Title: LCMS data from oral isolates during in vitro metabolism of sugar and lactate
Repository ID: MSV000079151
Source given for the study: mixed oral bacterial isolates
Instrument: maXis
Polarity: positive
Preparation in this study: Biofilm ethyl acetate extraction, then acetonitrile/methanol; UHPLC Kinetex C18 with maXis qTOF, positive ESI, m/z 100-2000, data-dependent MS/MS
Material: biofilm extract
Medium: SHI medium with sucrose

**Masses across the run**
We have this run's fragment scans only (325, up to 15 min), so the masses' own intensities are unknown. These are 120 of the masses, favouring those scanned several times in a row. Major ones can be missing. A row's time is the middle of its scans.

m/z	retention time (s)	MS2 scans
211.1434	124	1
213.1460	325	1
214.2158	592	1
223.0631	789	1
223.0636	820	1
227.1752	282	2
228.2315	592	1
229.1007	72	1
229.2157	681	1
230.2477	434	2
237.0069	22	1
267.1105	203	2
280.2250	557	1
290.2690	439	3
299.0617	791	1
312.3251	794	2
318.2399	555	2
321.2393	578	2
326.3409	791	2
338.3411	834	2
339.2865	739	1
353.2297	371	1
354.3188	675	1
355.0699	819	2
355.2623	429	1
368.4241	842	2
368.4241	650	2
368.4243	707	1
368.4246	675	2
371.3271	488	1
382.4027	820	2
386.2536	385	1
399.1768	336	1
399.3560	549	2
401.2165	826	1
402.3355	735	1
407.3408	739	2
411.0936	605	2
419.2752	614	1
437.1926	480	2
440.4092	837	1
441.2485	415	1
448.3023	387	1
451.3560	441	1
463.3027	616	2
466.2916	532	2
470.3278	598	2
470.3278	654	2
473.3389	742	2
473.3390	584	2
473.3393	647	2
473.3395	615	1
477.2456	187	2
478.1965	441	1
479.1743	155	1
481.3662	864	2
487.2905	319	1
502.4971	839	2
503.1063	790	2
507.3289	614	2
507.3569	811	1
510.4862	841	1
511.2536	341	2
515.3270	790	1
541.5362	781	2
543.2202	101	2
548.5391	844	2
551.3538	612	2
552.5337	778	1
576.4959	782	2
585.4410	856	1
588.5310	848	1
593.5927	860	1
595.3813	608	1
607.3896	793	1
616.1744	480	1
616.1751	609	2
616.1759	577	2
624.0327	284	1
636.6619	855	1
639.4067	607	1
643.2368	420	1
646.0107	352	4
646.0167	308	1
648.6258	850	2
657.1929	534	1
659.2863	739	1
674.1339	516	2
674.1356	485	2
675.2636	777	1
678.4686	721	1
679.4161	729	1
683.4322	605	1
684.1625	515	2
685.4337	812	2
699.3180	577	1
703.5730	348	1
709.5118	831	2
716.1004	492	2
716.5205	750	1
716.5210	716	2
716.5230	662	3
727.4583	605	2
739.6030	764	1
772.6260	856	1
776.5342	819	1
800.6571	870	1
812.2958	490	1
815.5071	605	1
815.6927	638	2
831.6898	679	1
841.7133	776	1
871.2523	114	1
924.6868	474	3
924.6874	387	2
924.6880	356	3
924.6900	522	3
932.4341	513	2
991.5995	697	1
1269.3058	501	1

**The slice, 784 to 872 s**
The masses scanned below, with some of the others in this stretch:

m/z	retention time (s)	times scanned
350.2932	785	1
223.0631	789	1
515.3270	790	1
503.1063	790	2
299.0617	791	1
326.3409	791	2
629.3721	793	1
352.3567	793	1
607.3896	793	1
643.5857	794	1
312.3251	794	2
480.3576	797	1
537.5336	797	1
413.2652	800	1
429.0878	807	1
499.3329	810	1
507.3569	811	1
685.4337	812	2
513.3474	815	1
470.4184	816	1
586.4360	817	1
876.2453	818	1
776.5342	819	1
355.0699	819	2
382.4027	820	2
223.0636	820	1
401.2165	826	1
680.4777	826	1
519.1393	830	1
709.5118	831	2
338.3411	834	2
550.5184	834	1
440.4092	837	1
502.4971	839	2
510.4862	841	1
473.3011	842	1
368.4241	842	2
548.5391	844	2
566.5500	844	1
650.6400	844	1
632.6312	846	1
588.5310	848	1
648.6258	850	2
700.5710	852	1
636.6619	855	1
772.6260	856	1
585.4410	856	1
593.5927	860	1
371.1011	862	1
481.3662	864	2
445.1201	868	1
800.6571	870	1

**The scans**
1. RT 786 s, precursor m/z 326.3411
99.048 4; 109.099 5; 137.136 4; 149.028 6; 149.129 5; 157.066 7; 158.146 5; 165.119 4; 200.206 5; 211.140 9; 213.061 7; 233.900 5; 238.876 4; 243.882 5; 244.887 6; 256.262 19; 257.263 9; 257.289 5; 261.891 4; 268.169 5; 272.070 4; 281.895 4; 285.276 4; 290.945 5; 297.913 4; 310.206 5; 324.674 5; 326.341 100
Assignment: No formula scored well. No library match.

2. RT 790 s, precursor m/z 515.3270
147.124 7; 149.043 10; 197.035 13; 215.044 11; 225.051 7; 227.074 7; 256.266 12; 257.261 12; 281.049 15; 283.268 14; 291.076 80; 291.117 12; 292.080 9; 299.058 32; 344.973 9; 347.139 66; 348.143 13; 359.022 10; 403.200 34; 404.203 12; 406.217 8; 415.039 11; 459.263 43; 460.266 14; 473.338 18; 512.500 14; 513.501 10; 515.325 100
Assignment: Losses from the precursor: C4H8 to 459.263. Low-mass fragments fit 147.124 C5H15N4O+. No formula scored well. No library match.

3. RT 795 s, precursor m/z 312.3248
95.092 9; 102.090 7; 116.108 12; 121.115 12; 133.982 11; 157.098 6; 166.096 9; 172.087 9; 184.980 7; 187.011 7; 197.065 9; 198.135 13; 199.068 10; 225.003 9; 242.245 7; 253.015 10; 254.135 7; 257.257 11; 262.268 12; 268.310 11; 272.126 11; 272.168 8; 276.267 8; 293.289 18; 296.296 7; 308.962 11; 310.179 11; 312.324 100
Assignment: Ion formula probably C20H42NO+. A better scan would help confirm this.

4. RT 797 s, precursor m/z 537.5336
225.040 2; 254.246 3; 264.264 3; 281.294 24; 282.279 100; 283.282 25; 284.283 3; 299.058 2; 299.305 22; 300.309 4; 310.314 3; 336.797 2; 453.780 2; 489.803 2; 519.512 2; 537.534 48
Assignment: Tentatively N-[2-(hexadecanoylamino)ethyl]hexadecanamide, CCCCCCCCCCCCCCCC(=O)NCCNC(=O)CCCCCCCCCCCCCCC or a related isomer (C34H68N2O2, [M+H]+). Confidence 0.65. Class: Fatty Acyls.
Annotated peaks: m/z 537.534 C34H69N2O2+ precursor | m/z 299.305 C18H39N2O+ | m/z 282.279 C18H36NO+ | m/z 281.294 C18H37N2+

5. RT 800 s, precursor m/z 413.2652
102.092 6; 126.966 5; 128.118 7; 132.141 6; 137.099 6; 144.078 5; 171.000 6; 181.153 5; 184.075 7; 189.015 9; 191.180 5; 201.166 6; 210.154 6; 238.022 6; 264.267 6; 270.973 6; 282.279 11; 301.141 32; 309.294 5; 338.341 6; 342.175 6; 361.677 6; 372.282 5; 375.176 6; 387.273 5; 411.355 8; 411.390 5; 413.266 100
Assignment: Ion formula probably C24H38NaO4+. A better scan would help confirm this.

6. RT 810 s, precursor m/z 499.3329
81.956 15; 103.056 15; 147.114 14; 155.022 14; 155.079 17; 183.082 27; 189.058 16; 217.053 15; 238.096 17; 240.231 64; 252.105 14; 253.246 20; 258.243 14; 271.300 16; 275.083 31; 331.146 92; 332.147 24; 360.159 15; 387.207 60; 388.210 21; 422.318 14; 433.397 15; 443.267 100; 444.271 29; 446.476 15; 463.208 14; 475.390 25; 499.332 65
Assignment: Losses from the precursor: C4H8 to 443.267. Formula candidates: C33H43N2O2+ 0.18. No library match.

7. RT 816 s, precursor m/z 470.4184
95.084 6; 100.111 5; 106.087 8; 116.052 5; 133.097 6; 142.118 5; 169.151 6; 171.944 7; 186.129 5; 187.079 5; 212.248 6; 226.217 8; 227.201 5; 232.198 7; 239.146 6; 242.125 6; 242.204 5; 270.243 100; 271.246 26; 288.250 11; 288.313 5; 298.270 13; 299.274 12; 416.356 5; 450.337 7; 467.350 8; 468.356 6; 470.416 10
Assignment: Low-mass fragments fit 106.087 C4H12NO2+. Formula candidates: C28H56NO4+ 0.12. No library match.

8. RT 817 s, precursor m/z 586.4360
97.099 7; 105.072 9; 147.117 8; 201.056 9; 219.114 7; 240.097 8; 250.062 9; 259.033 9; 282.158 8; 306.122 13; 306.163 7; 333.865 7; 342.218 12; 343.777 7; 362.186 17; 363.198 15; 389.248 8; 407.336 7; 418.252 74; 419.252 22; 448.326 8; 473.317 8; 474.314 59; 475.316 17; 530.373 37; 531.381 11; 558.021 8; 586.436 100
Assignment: Ion C36H61NO3P+, likely [M+H]+ of C36H60NO3P; structure open. A better scan would help confirm this. Confidence 0.70.
Annotated peaks: m/z 586.436 C36H61NO3P+ precursor | m/z 530.373 C32H53NO3P+ (C4H8 lost) | m/z 474.314 C28H45NO3P+ | m/z 473.317 C29H46O3P+ | m/z 418.252 C24H37NO3P+ | m/z 362.186 C20H29NO3P+ | m/z 342.218 C18H33NO3P+ | m/z 306.122 C16H21NO3P+ | m/z 147.117 C11H15+

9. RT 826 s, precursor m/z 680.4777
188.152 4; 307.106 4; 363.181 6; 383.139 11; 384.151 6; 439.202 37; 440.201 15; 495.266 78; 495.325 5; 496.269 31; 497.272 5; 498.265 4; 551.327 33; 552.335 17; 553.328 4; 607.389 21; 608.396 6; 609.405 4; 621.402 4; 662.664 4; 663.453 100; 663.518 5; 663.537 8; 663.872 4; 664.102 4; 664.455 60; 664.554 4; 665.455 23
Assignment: Ion formula C42H67NO4P+; adduct and structure open. Confidence 0.94. Class: Organic phosphoric acids and derivatives.
Annotated peaks: m/z 664.455 C41H63NO4P+ (CH4 lost) | m/z 663.453 C42H64O4P+ (NH3 lost) | m/z 621.402 C39H58O4P+ (C3H9N lost) | m/z 609.405 C38H58O4P+ (C4H9N lost) | m/z 607.389 C38H56O4P+ (C4H11N lost) | m/z 551.327 C34H48O4P+ | m/z 495.266 C30H40O4P+ | m/z 440.201 C25H31NO4P+ | m/z 439.202 C26H32O4P+ | m/z 383.139 C22H24O4P+

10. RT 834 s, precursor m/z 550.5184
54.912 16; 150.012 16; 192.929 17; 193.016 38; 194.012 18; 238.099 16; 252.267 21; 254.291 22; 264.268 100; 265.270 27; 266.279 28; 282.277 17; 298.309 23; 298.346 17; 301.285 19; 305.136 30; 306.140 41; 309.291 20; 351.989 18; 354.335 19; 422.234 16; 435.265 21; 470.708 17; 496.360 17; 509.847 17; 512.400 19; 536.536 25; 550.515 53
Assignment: Fragments are those of a ceramide. Mass fits Cer 18:1;O2/17:1, C35H67NO3, as [M+H]+.
Annotated peaks: m/z 550.515 C35H68NO3+ precursor | m/z 354.335 C22H44NO2+ | m/z 301.285 C22H37+ | m/z 298.346 C20H44N+ | m/z 298.309 C19H40NO+ | m/z 282.277 C18H36NO+ | m/z 264.268 C18H34N+ | m/z 252.267 C17H34N+

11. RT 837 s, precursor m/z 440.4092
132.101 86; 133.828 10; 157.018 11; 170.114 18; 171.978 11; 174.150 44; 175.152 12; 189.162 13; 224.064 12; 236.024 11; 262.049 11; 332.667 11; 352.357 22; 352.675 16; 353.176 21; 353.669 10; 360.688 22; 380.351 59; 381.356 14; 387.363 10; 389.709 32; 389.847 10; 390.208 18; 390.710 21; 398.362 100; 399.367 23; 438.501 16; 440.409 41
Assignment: Losses from the precursor: C3H6 to 398.362. Formula candidates: C27H54NO3+ 0.47. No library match.

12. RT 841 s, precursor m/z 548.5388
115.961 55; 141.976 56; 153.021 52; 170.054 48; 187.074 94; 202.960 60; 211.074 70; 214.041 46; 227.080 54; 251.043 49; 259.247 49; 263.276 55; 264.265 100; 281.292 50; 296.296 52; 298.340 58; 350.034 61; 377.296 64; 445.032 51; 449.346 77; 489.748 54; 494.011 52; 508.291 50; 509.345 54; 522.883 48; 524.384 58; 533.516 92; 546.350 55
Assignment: Ion formula probably C36H70NO2+. A better scan would help confirm this. Some main peaks are unassigned, so the spectrum may be mixed.

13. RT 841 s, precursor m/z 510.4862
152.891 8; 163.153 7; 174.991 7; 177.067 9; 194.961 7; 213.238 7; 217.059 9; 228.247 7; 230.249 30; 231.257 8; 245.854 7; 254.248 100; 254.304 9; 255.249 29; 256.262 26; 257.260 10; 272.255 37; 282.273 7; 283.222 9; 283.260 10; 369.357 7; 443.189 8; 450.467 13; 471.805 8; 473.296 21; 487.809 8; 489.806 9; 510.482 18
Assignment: Formula candidates: C32H64NO3+ 0.28. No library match.

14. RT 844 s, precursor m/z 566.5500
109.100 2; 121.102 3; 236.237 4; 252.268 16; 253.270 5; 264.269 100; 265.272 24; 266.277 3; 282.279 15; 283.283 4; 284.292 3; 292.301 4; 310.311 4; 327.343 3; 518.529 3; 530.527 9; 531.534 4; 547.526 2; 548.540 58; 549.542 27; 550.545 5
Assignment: ceramide; Cer 18:1;O2/18:0; C36H71NO3; [M+H]+. Double-bond positions are not determined.
Annotated peaks: m/z 548.540 C36H70NO2+ (H2O lost) | m/z 530.527 C36H68NO+ (2 H2O lost) | m/z 282.279 C18H36NO+ | m/z 264.269 C18H34N+ | m/z 252.268 C17H34N+

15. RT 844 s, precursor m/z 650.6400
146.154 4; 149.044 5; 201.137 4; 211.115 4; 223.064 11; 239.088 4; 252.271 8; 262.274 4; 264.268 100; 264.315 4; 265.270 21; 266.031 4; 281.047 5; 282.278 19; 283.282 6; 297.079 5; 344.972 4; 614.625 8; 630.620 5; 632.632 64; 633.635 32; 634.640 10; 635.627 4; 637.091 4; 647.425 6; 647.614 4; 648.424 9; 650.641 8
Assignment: Ion C42H84NO3+, likely [M+H]+ of C42H83NO3; structure open. Confidence 0.75. Class: Sphingolipids.
Annotated peaks: m/z 650.641 C42H84NO3+ precursor | m/z 632.632 C42H82NO2+ (H2O lost) | m/z 614.625 C42H80NO+ (2 H2O lost) | m/z 282.278 C18H36NO+ | m/z 264.268 C18H34N+ | m/z 252.271 C17H34N+

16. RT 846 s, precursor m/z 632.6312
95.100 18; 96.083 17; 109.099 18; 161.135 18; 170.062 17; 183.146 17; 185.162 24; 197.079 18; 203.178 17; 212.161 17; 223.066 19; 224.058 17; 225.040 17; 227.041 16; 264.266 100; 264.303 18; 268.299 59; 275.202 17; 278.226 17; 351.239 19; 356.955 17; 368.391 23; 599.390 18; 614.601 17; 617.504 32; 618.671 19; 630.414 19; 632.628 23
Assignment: Ion formula probably C42H82NO2+. This ion alone may not settle the call. Some main peaks are unassigned, so the spectrum may be mixed.

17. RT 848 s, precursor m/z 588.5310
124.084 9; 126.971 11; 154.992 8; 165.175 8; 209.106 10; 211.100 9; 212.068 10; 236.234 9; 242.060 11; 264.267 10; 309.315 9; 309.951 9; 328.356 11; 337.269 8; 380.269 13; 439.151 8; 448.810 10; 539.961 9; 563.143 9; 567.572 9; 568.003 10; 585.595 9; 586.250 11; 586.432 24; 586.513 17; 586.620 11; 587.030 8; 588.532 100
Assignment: Comes out with scan 14, and together they fit one molecule, C36H71NO3, as [M+H]+ there and [M+Na]+ here. That would make the ion C36H71NNaO3+.

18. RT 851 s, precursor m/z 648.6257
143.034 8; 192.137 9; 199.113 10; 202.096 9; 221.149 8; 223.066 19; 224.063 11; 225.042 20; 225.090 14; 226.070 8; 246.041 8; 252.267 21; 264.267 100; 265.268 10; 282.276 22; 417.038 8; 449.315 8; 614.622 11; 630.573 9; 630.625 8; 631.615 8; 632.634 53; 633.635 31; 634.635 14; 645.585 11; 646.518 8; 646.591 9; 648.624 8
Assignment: Ion C42H82NO3+, likely [M+H]+ of C42H81NO3; structure open.

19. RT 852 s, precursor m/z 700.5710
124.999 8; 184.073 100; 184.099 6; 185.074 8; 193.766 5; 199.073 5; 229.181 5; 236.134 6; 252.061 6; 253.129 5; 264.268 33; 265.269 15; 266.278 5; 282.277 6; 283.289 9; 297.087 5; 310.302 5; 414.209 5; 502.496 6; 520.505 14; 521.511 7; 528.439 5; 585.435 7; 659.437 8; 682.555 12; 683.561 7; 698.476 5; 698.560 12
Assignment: Level 3: HexCer 18:1;O2/16:0 | C40H77NO8 | [M+H]+. Double-bond positions are not determined.
Annotated peaks: m/z 682.555 C40H76NO7+ (H2O lost) | m/z 585.435 C33H61O8+ | m/z 521.511 C38H65+ | m/z 520.505 C34H66NO2+ | m/z 502.496 C34H64NO+ | m/z 282.277 C18H36NO+ | m/z 264.268 C18H34N+ | m/z 253.129 C10H21O7+ | m/z 199.073 C13H11O2+

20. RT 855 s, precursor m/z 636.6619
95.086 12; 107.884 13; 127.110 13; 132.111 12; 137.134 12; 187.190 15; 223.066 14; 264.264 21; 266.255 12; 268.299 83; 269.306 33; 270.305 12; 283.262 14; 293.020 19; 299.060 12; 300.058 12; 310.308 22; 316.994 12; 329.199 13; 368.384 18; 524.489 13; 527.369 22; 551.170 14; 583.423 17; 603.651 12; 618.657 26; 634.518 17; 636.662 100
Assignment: Low-mass fragments fit 95.086 C7H11+. Formula candidates: C42H86NO2+ 0.35. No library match.

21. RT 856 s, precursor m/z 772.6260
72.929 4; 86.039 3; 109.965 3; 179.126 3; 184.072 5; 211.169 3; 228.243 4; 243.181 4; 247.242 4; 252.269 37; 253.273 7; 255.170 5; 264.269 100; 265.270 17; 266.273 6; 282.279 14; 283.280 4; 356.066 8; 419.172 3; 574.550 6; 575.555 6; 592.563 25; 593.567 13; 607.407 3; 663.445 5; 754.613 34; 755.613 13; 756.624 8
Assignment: Ion C44H86NO9+, likely [M+H]+ of C44H85NO9; structure open. Confidence 0.95. Class: Fatty Acyls.
Annotated peaks: m/z 754.613 C44H84NO8+ (H2O lost) | m/z 593.567 C42H73O+ | m/z 592.563 C38H74NO3+ | m/z 575.555 C42H71+ | m/z 574.550 C38H72NO2+ | m/z 282.279 C18H36NO+ | m/z 264.269 C18H34N+ | m/z 252.269 C17H34N+

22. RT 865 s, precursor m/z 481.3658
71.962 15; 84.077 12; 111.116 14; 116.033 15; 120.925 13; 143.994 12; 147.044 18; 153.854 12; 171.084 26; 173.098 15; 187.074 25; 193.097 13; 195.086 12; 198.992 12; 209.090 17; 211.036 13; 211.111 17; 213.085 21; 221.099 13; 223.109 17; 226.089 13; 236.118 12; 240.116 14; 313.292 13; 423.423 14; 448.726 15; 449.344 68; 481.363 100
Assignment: Low-mass fragments fit 116.033 C4H6NO3+, 111.116 C8H15+. No formula scored well. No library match.

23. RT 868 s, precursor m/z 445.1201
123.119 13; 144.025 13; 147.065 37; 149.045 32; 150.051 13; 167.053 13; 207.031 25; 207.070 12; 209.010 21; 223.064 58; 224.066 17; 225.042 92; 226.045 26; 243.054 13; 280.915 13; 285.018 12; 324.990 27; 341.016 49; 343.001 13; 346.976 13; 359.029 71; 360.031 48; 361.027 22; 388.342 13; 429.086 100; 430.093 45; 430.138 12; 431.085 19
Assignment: Likely siloxane background ion. A better scan would help confirm this. Confidence 0.90.

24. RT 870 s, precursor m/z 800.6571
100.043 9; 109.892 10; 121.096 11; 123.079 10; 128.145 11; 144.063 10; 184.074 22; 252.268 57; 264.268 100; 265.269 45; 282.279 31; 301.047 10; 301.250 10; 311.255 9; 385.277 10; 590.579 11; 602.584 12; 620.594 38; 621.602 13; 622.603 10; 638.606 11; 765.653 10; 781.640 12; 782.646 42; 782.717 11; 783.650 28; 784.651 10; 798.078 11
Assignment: Tentatively the lipid HexCer 40:1;O3 (C46H89NO9, [M+H]+). Confidence 0.58.
Annotated peaks: m/z 782.646 C46H88NO8+ (H2O lost) | m/z 638.606 C40H80NO4+ | m/z 620.594 C40H78NO3+ | m/z 602.584 C40H76NO2+ | m/z 311.255 C19H35O3+ | m/z 301.250 C21H33O+ | m/z 282.279 C18H36NO+ | m/z 264.268 C18H34N+ | m/z 252.268 C17H34N+ | m/z 128.145 C8H18N+ | m/z 123.079 C8H11O+

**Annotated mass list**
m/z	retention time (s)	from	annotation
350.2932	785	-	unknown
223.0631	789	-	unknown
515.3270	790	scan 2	unknown
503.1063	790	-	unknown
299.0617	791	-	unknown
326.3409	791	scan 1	unknown
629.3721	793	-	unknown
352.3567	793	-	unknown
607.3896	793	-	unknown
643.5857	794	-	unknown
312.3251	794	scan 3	tentatively C20H42NO+
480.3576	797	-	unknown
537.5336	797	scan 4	tentatively N-[2-(hexadecanoylamino)ethyl]hexadecanamide or an isomer, C34H68N2O2 [M+H]+, usually a lab contaminant
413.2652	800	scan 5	tentatively C24H38NaO4+
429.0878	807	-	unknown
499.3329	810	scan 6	unknown
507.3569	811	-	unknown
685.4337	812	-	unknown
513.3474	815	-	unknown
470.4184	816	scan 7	unknown
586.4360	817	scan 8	probably C36H60NO3P [M+H]+
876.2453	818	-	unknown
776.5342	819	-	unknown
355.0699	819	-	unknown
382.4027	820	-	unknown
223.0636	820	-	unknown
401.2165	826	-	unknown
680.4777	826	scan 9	C42H67NO4P+
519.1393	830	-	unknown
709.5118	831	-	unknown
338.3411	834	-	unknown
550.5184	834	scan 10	Cer 18:1;O2/17:1, C35H67NO3 [M+H]+
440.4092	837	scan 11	unknown
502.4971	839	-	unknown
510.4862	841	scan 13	unknown
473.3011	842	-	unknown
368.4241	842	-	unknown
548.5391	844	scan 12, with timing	probably [M+H-H2O]+ of the molecule that gives 566.5500 (Cer 18:1;O2/18:0)
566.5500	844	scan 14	Cer 18:1;O2/18:0, C36H71NO3 [M+H]+
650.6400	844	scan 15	probably C42H83NO3 [M+H]+
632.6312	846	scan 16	tentatively C42H82NO2+ (the spectrum may be mixed)
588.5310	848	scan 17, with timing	probably [M+Na]+ of the molecule that gives 566.5500 (Cer 18:1;O2/18:0)
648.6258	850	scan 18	probably C42H81NO3 [M+H]+
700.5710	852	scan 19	HexCer 18:1;O2/16:0, C40H77NO8 [M+H]+
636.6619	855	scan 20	unknown
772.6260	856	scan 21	probably C44H85NO9 [M+H]+
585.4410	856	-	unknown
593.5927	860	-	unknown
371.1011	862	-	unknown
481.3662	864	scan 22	unknown
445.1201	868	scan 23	probably a siloxane background ion
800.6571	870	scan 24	tentatively HexCer 40:1;O3, C46H89NO9 [M+H]+

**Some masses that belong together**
- At 844 s, 3 masses probably come from one molecule, Cer 18:1;O2/18:0 (C36H71NO3): 566.5500 [M+H]+, 588.5310 [M+Na]+ and 548.5391 [M+H-H2O]+.